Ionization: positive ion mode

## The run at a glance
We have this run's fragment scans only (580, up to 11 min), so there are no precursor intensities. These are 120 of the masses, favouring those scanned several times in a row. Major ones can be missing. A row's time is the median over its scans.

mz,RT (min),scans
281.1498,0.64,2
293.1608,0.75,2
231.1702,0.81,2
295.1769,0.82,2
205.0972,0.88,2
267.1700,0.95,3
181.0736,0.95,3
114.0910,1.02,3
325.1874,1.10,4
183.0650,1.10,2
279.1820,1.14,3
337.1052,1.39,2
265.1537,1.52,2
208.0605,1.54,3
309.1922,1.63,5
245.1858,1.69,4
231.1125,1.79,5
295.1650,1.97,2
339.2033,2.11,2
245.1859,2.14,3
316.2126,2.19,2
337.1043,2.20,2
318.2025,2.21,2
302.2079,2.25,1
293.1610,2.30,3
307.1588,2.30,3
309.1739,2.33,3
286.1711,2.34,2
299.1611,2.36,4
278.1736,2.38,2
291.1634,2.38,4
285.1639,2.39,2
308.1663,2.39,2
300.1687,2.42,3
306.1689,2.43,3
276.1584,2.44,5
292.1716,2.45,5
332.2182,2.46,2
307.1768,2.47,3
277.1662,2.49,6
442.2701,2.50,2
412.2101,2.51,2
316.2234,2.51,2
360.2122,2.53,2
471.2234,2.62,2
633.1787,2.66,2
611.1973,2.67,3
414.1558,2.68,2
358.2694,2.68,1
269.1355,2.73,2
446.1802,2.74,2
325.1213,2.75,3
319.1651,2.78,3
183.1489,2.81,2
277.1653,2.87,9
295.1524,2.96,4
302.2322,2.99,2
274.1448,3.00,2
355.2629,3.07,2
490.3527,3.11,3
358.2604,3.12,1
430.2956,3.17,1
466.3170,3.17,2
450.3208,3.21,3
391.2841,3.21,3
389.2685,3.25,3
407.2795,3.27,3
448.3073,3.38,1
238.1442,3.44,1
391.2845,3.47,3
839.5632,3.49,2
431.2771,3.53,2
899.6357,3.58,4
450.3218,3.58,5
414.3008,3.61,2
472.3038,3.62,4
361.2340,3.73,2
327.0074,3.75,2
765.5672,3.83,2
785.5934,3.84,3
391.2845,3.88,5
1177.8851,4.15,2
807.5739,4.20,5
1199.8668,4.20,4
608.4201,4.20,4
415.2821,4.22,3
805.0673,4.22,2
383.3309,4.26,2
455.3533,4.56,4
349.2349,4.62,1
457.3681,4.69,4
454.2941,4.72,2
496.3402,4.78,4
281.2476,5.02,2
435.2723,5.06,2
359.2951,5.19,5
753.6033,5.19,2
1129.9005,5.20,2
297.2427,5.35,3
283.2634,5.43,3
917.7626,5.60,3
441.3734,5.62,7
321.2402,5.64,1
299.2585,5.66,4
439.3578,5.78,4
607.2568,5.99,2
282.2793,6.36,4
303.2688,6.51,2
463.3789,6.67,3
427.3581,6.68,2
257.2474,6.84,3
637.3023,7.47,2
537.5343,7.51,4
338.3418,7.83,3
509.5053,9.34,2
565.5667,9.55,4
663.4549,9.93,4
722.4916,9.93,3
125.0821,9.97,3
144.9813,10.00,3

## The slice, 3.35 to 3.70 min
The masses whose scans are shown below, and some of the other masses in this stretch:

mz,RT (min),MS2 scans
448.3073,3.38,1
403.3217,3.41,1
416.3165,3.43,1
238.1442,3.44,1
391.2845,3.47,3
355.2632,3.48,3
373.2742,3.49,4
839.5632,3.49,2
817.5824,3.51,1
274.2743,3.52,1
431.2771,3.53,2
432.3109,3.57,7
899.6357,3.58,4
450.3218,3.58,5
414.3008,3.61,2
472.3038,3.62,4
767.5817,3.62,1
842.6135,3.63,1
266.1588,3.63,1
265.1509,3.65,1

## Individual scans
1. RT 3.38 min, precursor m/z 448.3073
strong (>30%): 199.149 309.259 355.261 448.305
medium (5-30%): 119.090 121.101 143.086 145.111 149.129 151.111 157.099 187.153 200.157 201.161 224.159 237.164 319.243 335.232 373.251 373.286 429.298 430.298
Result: The ion is C26H42NO5+.

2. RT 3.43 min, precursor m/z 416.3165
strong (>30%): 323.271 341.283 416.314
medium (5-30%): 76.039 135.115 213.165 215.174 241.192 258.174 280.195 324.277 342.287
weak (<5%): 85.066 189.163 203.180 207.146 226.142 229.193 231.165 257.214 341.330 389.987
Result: Losses from the precursor: C2H5NO2 to 341.283. Small ions: 85.066 C5H9O+, 76.039 C2H6NO2+. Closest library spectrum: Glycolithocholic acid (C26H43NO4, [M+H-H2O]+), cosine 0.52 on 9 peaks; too weak to name it.

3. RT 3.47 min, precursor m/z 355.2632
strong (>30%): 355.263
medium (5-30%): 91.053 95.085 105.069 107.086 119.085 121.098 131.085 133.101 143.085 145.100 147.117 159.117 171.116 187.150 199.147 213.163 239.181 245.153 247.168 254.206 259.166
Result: Ion C24H35O2+, likely [M+H-2H2O]+ of C24H38O4; structure open.
Candidates for C24H38O4 [M+H-2H2O]+, with the chance of each: Apocholic acid, CC(CCC(=O)O)C1CCC2=C3CCC4CC(O)CCC4(C)C3CC(O)C21C, p=22%; CC(CCC(=O)O)=C1CCC2C3C(O)CC4CC(O)CCC4(C)C3CCC12C, p=4%; 7alpha,12alpha-Dihydroxy-5beta-chol-3-en-24-oic Acid, CC(CCC(=O)O)C1CCC2C3C(O)CC4C=CCCC4(C)C3CC(O)C12C, p=3%; not listed, p=71%
Fragment ions: 91.053 C7H7+; 95.085 C7H11+; 105.069 C8H9+; 107.086 C8H11+; 119.085 C9H11+; 131.085 C10H11+; 133.101 C10H13+; 143.085 C11H11+; 147.117 C11H15+; 159.117 C12H15+ loss of C12H20O2; 171.116 C13H15+ loss of C11H20O2; 199.147 C15H19+ loss of C9H16O2; 213.163 C16H21+ loss of C8H14O2; 245.153 C16H21O2+ loss of C8H14; 247.168 C16H23O2+ loss of C8H12; 355.263 precursor

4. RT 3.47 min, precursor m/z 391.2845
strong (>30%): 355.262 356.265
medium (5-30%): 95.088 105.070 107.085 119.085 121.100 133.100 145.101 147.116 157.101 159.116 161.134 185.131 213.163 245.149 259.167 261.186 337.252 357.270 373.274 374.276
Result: Appears at about the same time as scan 3, and together they fit one molecule, C24H38O4, as [M+H-2H2O]+ there and [M+H]+ here. That would make the ion C24H39O4+.
Candidates, with the chance of each: 3alpha,12alpha-Dihydroxy-5beta-chol-8-en-24-oic Acid, CC(CCC(=O)O)C1CCC2C3=C(CC(O)C21C)C1(C)CCC(O)CC1CC3 as [M+H]+, p=16%; cholic acid, CC(CCC(=O)O)C1CCC2C3C(O)CC4CC(O)CCC4(C)C3CC(O)C12C as [M+H-H2O]+, p=10%; avicholic acid, CC(CCC(=O)O)C1C(O)CC2C3C(O)CC4CC(O)CCC4(C)C3CCC21C as [M+H-H2O]+, p=3%; not listed, p=71%
Fragment ions: 105.070 C8H9+; 107.085 C8H11+; 119.085 C9H11+; 121.100 C9H13+; 133.100 C10H13+; 145.101 C11H13+; 147.116 C11H15+; 157.101 C12H13+; 159.116 C12H15+; 213.163 C16H21+ loss of C8H18O4; 259.167 C17H23O2+ loss of C7H16O2; 261.186 C17H25O2+ loss of C7H14O2; 337.252 C24H33O+ loss of 3 H2O; 355.262 C24H35O2+ loss of 2 H2O; 373.274 C24H37O3+ loss of H2O

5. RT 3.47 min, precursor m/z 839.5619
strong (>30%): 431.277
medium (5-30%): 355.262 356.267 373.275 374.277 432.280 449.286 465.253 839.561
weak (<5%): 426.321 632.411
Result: The ion is C48H80NaO10+.
Fragment ions: 356.267 C22H37NaO2+•; 373.275 C24H37O3+; 839.561 precursor

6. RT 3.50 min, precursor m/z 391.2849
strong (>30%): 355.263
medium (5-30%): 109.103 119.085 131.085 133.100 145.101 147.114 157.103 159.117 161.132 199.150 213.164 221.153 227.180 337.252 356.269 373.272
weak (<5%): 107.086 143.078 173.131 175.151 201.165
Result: Comes out with scan 3, and the two masses fit one molecule, C24H38O4, as [M+H-2H2O]+ there and [M+H]+ here. That would make the ion C24H39O4+.
Fragment ions: 107.086 C8H11+; 119.085 C9H11+; 131.085 C10H11+; 145.101 C11H13+; 159.117 C12H15+; 161.132 C12H17+; 213.164 C16H21+ loss of C8H18O4; 221.153 C14H21O2+ loss of C10H18O2; 227.180 C17H23+ loss of C7H16O4; 337.252 C24H33O+ loss of 3 H2O; 355.263 C24H35O2+ loss of 2 H2O; 373.272 C24H37O3+ loss of H2O

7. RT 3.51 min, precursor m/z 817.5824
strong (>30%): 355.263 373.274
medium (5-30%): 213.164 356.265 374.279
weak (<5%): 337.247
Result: The ion is C48H81O10+.
Fragment ions: 213.164 C16H21+; 355.263 C24H35O2+; 373.274 C24H37O3+

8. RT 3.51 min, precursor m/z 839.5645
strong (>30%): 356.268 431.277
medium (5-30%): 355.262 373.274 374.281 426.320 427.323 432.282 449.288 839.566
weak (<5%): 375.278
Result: The ion is C48H80NaO10+. Class: Steroids and steroid derivatives.
Fragment ions: 373.274 C24H37O3+; 427.323 C28H43O3+; 839.566 precursor

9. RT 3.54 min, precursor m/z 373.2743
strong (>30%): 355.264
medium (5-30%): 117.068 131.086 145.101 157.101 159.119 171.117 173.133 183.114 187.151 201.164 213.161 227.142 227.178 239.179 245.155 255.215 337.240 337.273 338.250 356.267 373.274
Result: Appears at about the same time as scan 3, and the two masses fit one molecule, C24H38O4, as [M+H-2H2O]+ there and [M+H-H2O]+ here. Going by this scan only: cholic acid, CC(CCC(=O)O)C1CCC2C3C(O)CC4CC(O)CCC4(C)C3CC(O)C12C or a close isomer (C24H40O5, [M+H-2H2O]+). Class: Steroids and steroid derivatives.
Candidates for C24H40O5 [M+H-2H2O]+, with the chance of each: cholic acid, CC(CCC(=O)O)C1CCC2C3C(O)CC4CC(O)CCC4(C)C3CC(O)C12C, p=48%; CC(CCC(=O)O)C1CC2C3C(O)CC4CC(O)CCC4(C)C3CC(O)C2(C)C1, p=4%; avicholic acid, CC(CCC(=O)O)C1C(O)CC2C3C(O)CC4CC(O)CCC4(C)C3CCC21C, p=4%; 3alpha,12alpha,15alpha-Trihydroxy-5beta-cholan-24-oic Acid, CC(CCC(=O)O)C1CC(O)C2C3CCC4CC(O)CCC4(C)C3CC(O)C12C, p=3%; 3alpha,12alpha,16alpha-Trihydroxy-5beta-cholan-24-oic Acid, CC(CCC(=O)O)C1C(O)CC2C3CCC4CC(O)CCC4(C)C3CC(O)C21C, p=3%; not listed, p=38%
Fragment ions: 131.086 C10H11+; 145.101 C11H13+; 157.101 C12H13+; 171.117 C13H15+; 173.133 C13H17+; 201.164 C15H21+ loss of C9H16O3; 227.142 C16H19O+ loss of C8H18O2; 239.179 C18H23+ loss of C6H14O3; 355.264 C24H35O2+ loss of H2O; 373.274 precursor

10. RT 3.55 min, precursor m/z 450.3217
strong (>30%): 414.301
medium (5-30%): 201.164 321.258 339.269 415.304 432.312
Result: Glycoursodeoxycholic acid, C26H43NO5, [M+H]+, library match (level 2). SMILES CC(CCC(=O)NCC(=O)O)C1CCC2C3C(O)CC4CC(O)CCC4(C)C3CCC12C Ambiguous: glycodeoxycholic acid (CC(CCC(=O)NCC(=O)O)C1CCC2C3CCC4CC(O)CCC4(C)C3CC(O)C12C) fits too.
Fragment ions: 201.164 C15H21+; 321.258 C24H33+; 339.269 C24H35O+; 414.301 C26H40NO3+ loss of 2 H2O; 432.312 C26H42NO4+ loss of H2O

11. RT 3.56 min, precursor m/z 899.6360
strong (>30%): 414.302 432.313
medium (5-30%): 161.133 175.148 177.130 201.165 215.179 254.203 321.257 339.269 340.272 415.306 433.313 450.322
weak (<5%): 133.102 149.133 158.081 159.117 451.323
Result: Comes out with scan 10, and together they fit one molecule, C26H43NO5, as [M+H]+ there and [2M+H]+ here. That would make the ion C52H87N2O10+.
Fragment ions: 149.133 C11H17+; 158.081 C7H12NO3+; 159.117 C12H15+; 161.133 C12H17+; 175.148 C13H19+; 201.165 C15H21+; 215.179 C16H23+; 321.257 C24H33+; 339.269 C24H35O+; 414.302 C26H40NO3+; 433.313 C23H45O7+; 450.322 C26H44NO5+

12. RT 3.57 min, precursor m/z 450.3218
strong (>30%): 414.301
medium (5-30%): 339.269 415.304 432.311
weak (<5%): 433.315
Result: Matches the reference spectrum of Glycoursodeoxycholic acid. Formula C26H43NO5, ion [M+H]+, structure CC(CCC(=O)NCC(=O)O)C1CCC2C3C(O)CC4CC(O)CCC4(C)C3CCC12C. The spectrum does not separate it from Glycohyodeoxycholic acid (CC(CCC(=O)NCC(=O)O)C1CCC2C3CC(O)C4CC(O)CCC4(C)C3CCC12C).
Fragment ions: 339.269 C24H35O+; 414.301 C26H40NO3+ loss of 2 H2O; 432.311 C26H42NO4+ loss of H2O

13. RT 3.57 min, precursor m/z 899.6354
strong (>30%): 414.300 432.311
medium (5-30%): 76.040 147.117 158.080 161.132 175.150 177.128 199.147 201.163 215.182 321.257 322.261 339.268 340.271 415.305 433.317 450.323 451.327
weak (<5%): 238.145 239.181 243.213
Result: Appears at about the same time as scan 10, and the two masses fit one molecule, C26H43NO5, as [M+H]+ there and [2M+H]+ here. The ion is then C52H87N2O10+.
Fragment ions: 76.040 C2H6NO2+; 147.117 C11H15+; 158.080 C7H12NO3+; 161.132 C12H17+; 177.128 C12H17O+; 199.147 C15H19+; 201.163 C15H21+; 321.257 C24H33+; 339.268 C24H35O+; 414.300 C26H40NO3+; 432.311 C26H42NO4+; 450.323 C26H44NO5+; 451.327 C23H47O8+

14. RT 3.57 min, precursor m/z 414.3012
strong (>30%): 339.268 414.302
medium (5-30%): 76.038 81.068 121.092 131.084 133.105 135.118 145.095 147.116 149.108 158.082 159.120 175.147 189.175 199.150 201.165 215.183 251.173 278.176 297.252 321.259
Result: The ion is C26H40NO3+. Possibly formed in the source.

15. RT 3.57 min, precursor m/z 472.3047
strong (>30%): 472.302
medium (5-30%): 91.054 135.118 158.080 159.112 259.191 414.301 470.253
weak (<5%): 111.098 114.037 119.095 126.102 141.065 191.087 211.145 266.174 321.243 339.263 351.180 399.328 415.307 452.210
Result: Appears at about the same time as scan 10, and the two masses fit one molecule, C26H43NO5, as [M+H]+ there and [M+Na]+ here. So this ion is probably C26H43NNaO5+.

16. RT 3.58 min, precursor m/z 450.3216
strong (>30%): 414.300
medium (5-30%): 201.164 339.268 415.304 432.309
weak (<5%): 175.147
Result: [M+H]+, C26H43NO5, CC(CCC(=O)NCC(=O)O)C1CCC2C3C(O)CC4CC(O)CCC4(C)C3CCC12C, Glycoursodeoxycholic acid [level 2] The spectrum does not separate it from glycodeoxycholic acid (CC(CCC(=O)NCC(=O)O)C1CCC2C3CCC4CC(O)CCC4(C)C3CC(O)C12C).
Fragment ions: 201.164 C15H21+; 339.268 C24H35O+; 414.300 C26H40NO3+ loss of 2 H2O; 432.309 C26H42NO4+ loss of H2O

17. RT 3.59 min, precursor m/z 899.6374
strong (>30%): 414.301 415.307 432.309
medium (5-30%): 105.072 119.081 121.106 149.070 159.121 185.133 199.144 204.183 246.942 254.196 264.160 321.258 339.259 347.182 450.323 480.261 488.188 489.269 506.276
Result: Appears at about the same time as scan 10, and the two masses fit one molecule, C26H43NO5, as [M+H]+ there and [2M+H]+ here. The ion is then C52H87N2O10+.
Fragment ions: 119.081 C4H11N2O2+; 149.070 C8H9N2O+; 185.133 C14H17+; 199.144 C10H19N2O2+; 264.160 C15H22NO3+; 321.258 C24H33+; 347.182 C15H27N2O7+; 414.301 C26H40NO3+; 432.309 C26H42NO4+; 489.269 C24H41O10+; 506.276 C27H40NO8+

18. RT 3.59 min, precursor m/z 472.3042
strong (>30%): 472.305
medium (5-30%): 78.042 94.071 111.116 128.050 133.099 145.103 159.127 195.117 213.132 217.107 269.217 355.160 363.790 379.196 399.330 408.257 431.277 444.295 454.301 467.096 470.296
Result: Elutes with scan 10, and together they fit one molecule, C26H43NO5, as [M+H]+ there and [M+Na]+ here. So this ion is probably C26H43NNaO5+.

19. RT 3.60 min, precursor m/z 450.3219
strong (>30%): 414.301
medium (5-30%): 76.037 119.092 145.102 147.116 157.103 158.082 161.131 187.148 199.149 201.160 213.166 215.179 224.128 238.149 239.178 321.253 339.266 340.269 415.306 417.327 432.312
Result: The ion is C26H44NO5+. Possibly formed in the source.
Fragment ions: 145.102 C11H13+; 147.116 C11H15+; 161.131 C12H17+; 187.148 C14H19+; 199.149 C15H19+; 215.179 C16H23+; 224.128 C12H18NO3+; 239.178 C18H23+; 339.266 C24H35O+; 414.301 C26H40NO3+ loss of 2 H2O; 432.312 C26H42NO4+ loss of H2O

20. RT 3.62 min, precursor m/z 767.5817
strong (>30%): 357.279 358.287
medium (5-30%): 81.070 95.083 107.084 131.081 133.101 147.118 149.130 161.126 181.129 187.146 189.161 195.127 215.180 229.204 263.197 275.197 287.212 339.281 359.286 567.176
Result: [M+H]+ of C48H78O7; a weak lead is CC(CCC(=O)OC1CCC2(C)C(C1)CC(O)C1C2CCC2(C)C(C(C)CCC(=O)O)CCC12)C1CCC2C3C(O)CC4CC(O)CCC4(C)C3CCC12C or something close to it.
Candidates for C48H78O7 [M+H]+, with the chance of each: CC(CCC(=O)OC1CCC2(C)C(C1)CC(O)C1C2CCC2(C)C(C(C)CCC(=O)O)CCC12)C1CCC2C3C(O)CC4CC(O)CCC4(C)C3CCC12C, p=23%; CC(CCC(=O)OC1CCC2(C)C(CCC3C2CC(O)C2(C)C(C(C)CCC(=O)O)CCC32)C1)C1CCC2C3CCC4CC(O)CCC4(C)C3CC(O)C12C, p=5%; not listed, p=72%
Fragment ions: 81.070 C6H9+; 133.101 C10H13+; 147.118 C11H15+; 215.180 C16H23+; 357.279 C24H37O2+; 358.287 C24H38O2+•

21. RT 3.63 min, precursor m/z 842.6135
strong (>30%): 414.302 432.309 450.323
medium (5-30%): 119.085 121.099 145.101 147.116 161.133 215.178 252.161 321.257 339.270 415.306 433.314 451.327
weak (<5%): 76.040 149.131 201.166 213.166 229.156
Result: Small ions: 161.133 C12H17+, 147.116 C11H15+, 145.101 C11H13+, 119.085 C9H11+.

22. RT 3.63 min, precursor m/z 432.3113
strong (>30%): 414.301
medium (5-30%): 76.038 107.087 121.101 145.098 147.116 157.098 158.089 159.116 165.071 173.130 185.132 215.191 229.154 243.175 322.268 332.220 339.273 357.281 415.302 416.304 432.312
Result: Comes out with scan 10, and together they fit one molecule, C26H43NO5, as [M+H]+ there and [M+H-H2O]+ here. So this ion is probably C26H42NO4+.
Fragment ions: 76.038 C2H6NO2+; 121.101 C9H13+; 147.116 C11H15+; 159.116 C12H15+; 165.071 C13H9+; 185.132 C14H17+; 243.175 C17H23O+ loss of C9H19NO3; 332.220 C20H30NO3+ loss of C6H12O; 357.281 C24H37O2+ loss of C2H5NO2; 414.301 C26H40NO3+ loss of H2O; 432.312 precursor

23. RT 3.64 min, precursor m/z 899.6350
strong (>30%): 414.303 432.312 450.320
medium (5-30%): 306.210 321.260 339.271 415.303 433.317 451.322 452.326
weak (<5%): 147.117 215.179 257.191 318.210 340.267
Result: Appears at about the same time as scan 10, and together they fit one molecule, C26H43NO5, as [M+H]+ there and [2M+H]+ here. So this ion is probably C52H87N2O10+.
Fragment ions: 147.117 C11H15+; 215.179 C16H23+; 257.191 C18H25O+; 414.303 C29H38N2+•; 415.303 C23H43O6+; 432.312 C26H42NO4+; 450.320 C26H44NO5+

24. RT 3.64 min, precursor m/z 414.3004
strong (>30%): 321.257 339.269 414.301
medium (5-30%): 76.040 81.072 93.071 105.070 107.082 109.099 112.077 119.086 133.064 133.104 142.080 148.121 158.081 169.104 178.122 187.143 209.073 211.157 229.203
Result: The ion is C26H40NO3+. Class: Steroids and steroid derivatives. Possibly formed in the source.
Fragment ions: 76.040 C2H6NO2+; 93.071 C7H9+; 105.070 C8H9+; 112.077 C6H10NO+; 119.086 C9H11+; 133.064 C9H9O+; 158.081 C7H12NO3+; 178.122 C11H16NO+; 321.257 C24H33+ loss of C2H7NO3; 339.269 C24H35O+ loss of C2H5NO2; 414.301 precursor

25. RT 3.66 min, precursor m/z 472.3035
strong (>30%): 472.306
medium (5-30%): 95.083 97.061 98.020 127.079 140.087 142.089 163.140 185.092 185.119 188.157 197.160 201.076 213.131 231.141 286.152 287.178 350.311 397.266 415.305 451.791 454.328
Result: Elutes with scan 10, and the two masses fit one molecule, C26H43NO5, as [M+H]+ there and [M+Na]+ here. So this ion is probably C26H43NNaO5+.

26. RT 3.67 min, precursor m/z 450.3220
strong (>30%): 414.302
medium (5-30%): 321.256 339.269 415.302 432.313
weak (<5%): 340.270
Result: The ion is C26H44NO5+. Class: Steroids and steroid derivatives. Possibly formed in the source.
Fragment ions: 321.256 C24H33+; 339.269 C24H35O+; 414.302 C26H40NO3+ loss of 2 H2O; 432.313 C26H42NO4+ loss of H2O

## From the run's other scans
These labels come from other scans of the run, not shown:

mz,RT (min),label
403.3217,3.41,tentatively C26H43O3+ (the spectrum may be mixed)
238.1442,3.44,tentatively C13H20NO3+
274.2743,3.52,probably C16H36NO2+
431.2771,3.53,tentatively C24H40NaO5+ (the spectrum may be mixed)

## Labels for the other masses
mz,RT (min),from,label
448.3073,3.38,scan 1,probably C26H42NO5+
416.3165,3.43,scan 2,unknown
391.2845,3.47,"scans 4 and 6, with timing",probably [M+H-H2O]+ of the molecule that gives 373.2742 (cholic acid or an isomer)
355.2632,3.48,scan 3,probably C24H38O4 [M+H-2H2O]+
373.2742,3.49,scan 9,"cholic acid or an isomer, C24H40O5 [M+H-2H2O]+"
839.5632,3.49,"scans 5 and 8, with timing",probably [2M+Na]+ of the molecule that gives 373.2742 (cholic acid or an isomer)
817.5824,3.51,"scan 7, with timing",probably [2M+H]+ of the molecule that gives 373.2742 (cholic acid or an isomer)
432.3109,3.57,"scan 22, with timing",probably [M+H-H2O]+ of the molecule that gives 450.3218 (putatively Glycoursodeoxycholic acid or an isomer)
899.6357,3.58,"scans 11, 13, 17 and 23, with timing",probably [2M+H]+ of the molecule that gives 450.3218 (putatively Glycoursodeoxycholic acid or an isomer)
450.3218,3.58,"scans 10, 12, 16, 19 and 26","putatively Glycoursodeoxycholic acid or an isomer, C26H43NO5 [M+H]+"
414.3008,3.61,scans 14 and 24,probably C26H40NO3+
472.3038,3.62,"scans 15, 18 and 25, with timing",probably [M+Na]+ of the molecule that gives 450.3218 (putatively Glycoursodeoxycholic acid or an isomer)
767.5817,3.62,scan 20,"tentatively CC(CCC(=O)OC1CCC2(C)C(C1)CC(O)C1C2CCC2(C)C(C(C)CCC(=O)O)CCC12)C1CCC2C3C(O)CC4CC(O)CCC4(C)C3CCC12C or an isomer, C48H78O7 [M+H]+"
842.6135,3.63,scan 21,unknown
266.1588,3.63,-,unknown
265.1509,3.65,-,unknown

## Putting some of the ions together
- At 3.49 min, 4 masses probably come from one molecule, cholic acid or an isomer (C24H40O5): 373.2742 [M+H-2H2O]+, 391.2845 [M+H-H2O]+, 817.5824 [2M+H]+ and 839.5632 [2M+Na]+.
- At 3.58 min, 4 masses probably come from one molecule, putatively Glycoursodeoxycholic acid or an isomer (C26H43NO5): 450.3218 [M+H]+, 472.3038 [M+Na]+, 432.3109 [M+H-H2O]+ and 899.6357 [2M+H]+.